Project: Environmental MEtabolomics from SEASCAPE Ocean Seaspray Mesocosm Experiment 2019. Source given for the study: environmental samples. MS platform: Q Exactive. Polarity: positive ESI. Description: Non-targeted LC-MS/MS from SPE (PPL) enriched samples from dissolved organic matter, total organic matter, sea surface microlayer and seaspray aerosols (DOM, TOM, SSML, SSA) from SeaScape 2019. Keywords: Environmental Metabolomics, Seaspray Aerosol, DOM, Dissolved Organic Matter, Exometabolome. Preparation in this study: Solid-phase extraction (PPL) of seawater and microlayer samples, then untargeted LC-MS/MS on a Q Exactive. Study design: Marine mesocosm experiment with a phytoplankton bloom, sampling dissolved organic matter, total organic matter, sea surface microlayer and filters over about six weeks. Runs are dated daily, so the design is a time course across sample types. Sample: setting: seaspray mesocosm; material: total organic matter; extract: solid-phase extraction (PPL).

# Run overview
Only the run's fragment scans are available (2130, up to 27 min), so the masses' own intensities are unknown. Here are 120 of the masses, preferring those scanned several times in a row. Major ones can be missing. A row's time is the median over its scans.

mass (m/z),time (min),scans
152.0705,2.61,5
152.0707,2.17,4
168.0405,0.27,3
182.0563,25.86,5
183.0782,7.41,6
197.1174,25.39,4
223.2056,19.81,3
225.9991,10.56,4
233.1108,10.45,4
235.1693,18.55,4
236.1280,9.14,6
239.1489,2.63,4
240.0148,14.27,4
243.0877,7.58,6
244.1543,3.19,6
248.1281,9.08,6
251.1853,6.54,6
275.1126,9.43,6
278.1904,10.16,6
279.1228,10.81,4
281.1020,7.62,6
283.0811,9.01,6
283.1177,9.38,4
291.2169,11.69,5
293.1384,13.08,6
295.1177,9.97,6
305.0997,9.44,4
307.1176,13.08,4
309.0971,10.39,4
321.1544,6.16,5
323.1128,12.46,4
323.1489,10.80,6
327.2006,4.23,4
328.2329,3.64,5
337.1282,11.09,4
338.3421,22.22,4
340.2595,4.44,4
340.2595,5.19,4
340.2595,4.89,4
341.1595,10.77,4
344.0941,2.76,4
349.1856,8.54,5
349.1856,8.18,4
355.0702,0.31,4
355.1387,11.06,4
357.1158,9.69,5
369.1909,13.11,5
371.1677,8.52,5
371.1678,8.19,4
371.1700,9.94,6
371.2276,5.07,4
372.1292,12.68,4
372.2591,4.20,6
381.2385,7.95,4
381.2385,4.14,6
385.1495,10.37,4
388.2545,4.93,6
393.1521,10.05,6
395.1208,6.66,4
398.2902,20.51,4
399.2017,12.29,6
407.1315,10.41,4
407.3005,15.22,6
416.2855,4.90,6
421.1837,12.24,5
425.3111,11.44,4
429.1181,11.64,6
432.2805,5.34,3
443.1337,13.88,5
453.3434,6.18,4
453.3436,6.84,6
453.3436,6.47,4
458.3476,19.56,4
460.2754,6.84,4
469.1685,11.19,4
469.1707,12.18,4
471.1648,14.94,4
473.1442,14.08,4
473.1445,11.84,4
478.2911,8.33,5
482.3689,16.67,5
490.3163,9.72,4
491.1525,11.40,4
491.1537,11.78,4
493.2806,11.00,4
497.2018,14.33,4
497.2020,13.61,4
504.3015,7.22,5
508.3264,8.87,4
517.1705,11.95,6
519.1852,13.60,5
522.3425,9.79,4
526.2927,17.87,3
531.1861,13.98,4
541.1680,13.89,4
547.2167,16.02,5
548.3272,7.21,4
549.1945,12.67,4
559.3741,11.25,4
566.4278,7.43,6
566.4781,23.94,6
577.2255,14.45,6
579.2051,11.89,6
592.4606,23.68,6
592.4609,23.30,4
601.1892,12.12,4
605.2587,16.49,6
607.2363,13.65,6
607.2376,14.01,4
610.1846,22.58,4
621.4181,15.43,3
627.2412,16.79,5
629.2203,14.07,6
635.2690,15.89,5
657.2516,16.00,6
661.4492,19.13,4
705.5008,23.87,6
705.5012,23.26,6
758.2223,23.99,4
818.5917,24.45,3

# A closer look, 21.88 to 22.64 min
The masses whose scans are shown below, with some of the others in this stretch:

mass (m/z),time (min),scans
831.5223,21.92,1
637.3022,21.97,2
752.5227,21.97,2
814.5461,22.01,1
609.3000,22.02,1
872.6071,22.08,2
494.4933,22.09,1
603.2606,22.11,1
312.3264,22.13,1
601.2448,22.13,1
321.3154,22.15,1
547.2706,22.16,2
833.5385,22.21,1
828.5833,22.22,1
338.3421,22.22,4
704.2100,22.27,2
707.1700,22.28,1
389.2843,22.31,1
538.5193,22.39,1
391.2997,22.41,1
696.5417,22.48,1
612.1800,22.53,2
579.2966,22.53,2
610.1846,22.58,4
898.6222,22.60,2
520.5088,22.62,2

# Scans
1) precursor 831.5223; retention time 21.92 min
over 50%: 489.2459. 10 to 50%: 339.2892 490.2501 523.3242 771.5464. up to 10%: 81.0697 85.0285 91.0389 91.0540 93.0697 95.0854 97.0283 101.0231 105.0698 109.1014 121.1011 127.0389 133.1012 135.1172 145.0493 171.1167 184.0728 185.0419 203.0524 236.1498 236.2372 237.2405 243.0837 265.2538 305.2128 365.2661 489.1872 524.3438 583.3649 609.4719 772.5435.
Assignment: Small ions: 133.1012 C10H13+, 127.0389 C6H7O3+, 97.0283 C5H5O2+, 91.0540 C7H7+, 85.0285 C4H5O2+. No formula scored well. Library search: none.

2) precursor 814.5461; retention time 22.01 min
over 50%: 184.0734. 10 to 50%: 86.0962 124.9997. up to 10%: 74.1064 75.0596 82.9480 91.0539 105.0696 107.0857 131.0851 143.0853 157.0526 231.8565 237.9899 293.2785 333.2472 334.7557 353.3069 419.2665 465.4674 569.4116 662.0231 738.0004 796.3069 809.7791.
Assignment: Small ions: 143.0853 C11H11+, 131.0851 C10H11+, 107.0857 C8H11+, 91.0539 C7H7+, 86.0962 C5H12N+. No formula scored well. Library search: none.

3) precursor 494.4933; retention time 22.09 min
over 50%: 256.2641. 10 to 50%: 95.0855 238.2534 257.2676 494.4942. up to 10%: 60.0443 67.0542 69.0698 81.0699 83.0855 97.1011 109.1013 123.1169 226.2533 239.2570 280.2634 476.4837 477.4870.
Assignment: Peaks explained: 256.2641 C16H34NO+, 238.2534 C16H32N+, 95.0855 C7H11+. The ion is C32H64NO2+. Confidence 1.00.

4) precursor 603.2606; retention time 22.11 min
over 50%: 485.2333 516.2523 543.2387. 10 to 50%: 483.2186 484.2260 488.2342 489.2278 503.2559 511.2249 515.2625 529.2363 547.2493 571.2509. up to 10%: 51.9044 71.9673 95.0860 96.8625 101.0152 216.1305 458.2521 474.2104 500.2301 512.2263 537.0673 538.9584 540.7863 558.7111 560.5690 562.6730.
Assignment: Precursor loses C2H4O2 to 543.2387. Small ions: 95.0860 C7H11+. No formula scored well. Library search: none.

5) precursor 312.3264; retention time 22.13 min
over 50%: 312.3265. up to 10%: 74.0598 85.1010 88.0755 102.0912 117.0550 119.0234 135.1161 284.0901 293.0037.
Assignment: Peaks explained: 135.1161 C10H15+, 102.0912 C5H12NO+, 88.0755 C4H10NO+. Ion C20H42NO+, likely [M+H]+ of C20H41NO; structure open. Confidence 0.95.
Structure candidates for C20H41NO [M+H]+, most likely first:
Icosanamide, CCCCCCCCCCCCCCCCCCCC(N)=O, p=0.46
4-hexadecylmorpholine, CCCCCCCCCCCCCCCCN1CCOCC1, p=0.26
something else, p=0.28

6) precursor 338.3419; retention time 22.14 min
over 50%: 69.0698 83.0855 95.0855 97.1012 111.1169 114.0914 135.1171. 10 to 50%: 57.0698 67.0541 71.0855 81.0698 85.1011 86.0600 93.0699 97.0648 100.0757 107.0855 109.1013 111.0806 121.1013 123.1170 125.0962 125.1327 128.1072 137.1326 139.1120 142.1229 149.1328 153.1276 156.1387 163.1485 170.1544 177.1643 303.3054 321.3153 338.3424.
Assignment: Precursor loses NH3 to 321.3153, H2O + NH3 to 303.3054. Assigned ions: 97.1012 C7H13+, 83.0855 C6H11+. Ion C22H44NO+, likely [M+H]+ of C22H43NO; structure open. Confidence 0.96.

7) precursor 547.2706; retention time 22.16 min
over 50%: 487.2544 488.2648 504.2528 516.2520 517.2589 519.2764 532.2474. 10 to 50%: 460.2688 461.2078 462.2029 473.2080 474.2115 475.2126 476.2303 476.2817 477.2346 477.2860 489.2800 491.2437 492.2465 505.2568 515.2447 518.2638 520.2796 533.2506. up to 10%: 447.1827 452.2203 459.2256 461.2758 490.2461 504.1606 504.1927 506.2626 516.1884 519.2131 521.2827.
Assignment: Precursor loses CO to 519.2764, CH2O to 517.2589, CH4O to 515.2447. Assigned ions: 519.2764 C33H35N4O2+, 517.2589 C33H33N4O2+, 515.2447 C33H31N4O2+. Ion formula probably C34H35N4O3+.

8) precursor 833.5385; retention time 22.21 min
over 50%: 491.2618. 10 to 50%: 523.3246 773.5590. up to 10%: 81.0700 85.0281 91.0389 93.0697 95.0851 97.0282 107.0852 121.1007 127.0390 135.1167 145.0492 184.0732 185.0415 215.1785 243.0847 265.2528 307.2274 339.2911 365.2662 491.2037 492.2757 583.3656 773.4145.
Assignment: Small ions: 135.1167 C10H15+, 127.0390 C6H7O3+, 97.0282 C5H5O2+, 85.0281 C4H5O2+. No formula scored well. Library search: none.

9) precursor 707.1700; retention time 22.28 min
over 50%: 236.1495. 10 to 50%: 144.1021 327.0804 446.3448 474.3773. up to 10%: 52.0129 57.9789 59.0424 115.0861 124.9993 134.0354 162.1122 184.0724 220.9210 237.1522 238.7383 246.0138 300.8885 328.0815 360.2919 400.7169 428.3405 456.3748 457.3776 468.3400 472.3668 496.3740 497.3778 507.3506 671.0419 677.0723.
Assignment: Small ions: 162.1122 C7H16NO3+, 144.1021 C7H14NO2+, 115.0861 C5H11N2O+. No formula scored well. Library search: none.

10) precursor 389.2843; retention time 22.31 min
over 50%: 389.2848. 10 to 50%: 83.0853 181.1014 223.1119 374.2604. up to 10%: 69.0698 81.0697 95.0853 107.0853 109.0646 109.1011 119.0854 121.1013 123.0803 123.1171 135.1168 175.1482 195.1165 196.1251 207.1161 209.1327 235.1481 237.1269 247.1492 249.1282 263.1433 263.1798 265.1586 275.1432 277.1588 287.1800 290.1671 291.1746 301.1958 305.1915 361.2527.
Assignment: Ion formula probably C28H37O+. This ion alone may not settle the call. Confidence 0.52.

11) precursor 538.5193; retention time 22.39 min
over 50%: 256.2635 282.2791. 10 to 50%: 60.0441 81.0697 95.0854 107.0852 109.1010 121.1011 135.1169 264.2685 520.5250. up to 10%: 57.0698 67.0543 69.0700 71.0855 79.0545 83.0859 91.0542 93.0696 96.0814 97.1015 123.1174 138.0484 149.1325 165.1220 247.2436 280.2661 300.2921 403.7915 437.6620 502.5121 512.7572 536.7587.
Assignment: Fragment formulas: 282.2791 C18H36NO+, 264.2685 C18H34N+, 256.2635 C16H34NO+, 135.1169 C10H15+, 121.1011 C9H13+, 95.0854 C7H11+. Level 3: Cer 18:1;O2/16:0 | C34H67NO3 | [M+H]+.

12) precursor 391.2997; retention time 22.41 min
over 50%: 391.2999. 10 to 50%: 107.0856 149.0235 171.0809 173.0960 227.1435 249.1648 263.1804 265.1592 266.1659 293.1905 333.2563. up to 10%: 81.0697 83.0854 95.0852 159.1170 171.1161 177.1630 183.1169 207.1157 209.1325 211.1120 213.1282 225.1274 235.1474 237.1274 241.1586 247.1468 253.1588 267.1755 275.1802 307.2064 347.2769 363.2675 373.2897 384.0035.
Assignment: Precursor loses H2O to 373.2897, C2H4 to 363.2675. Ion formula probably C28H39O+. A better scan would help confirm this. Confidence 0.74.

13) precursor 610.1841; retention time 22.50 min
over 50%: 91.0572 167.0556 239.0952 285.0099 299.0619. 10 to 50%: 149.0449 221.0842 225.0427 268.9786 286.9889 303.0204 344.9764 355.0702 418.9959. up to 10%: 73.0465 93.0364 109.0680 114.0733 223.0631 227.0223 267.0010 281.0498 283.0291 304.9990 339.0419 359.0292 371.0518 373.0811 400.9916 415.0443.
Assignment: Reads as siloxane background ion. Confidence 0.95.

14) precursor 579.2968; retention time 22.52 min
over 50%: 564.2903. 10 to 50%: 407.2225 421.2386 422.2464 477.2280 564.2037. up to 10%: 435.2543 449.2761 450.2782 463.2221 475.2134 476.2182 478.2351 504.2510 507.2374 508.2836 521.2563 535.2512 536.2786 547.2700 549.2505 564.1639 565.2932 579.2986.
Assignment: The ion is C35H39N4O4+. A better scan would help confirm this.

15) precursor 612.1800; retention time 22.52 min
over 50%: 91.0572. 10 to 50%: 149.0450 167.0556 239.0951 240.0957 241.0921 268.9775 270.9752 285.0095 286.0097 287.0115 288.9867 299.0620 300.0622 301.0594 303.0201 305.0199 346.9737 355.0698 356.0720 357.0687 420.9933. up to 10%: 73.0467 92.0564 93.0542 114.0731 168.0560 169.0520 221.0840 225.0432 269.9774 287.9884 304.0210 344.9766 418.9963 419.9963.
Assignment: Reads as siloxane background ion. A better scan would help confirm this. Confidence 0.93.

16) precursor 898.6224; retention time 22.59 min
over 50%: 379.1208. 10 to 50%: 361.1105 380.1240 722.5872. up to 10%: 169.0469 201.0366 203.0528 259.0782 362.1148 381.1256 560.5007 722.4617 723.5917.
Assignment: Fragments: 379.1208 C13H24NaO11+, 361.1105 C13H22NaO10+, 169.0469 C6H10NaO4+. Tentatively the lipid Hex2Cer 35:1;O2 (C47H89NO13, [M+Na]+). Confidence 0.65.

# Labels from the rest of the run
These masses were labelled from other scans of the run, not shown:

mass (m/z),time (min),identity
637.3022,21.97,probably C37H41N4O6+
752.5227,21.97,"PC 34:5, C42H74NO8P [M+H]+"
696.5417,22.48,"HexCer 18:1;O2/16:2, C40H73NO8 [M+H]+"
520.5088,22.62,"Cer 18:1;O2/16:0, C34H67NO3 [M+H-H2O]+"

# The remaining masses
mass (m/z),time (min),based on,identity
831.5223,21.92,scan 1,not assigned
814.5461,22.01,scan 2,not assigned
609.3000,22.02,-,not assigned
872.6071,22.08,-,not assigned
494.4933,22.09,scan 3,C32H64NO2+
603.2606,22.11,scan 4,not assigned
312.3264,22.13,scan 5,probably C20H41NO [M+H]+
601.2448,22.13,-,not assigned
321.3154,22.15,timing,probably [M+H-NH3]+ of the molecule that gives 338.3421 (C22H43NO)
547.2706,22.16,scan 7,tentatively C34H35N4O3+
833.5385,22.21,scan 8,not assigned
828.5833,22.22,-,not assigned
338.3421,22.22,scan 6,probably C22H43NO [M+H]+
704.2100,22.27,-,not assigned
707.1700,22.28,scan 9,not assigned
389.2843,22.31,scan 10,tentatively C28H37O+
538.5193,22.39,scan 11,"Cer 18:1;O2/16:0, C34H67NO3 [M+H]+"
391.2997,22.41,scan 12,tentatively C28H39O+
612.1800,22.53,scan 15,probably a siloxane background ion
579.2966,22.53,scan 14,probably C35H39N4O4+
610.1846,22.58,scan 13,probably a siloxane background ion
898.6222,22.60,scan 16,"tentatively Hex2Cer 35:1;O2, C47H89NO13 [M+Na]+"

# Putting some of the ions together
- At 22.22 min, 2 masses probably come from one molecule, C22H43NO: 338.3421 [M+H]+ and 321.3154 [M+H-NH3]+.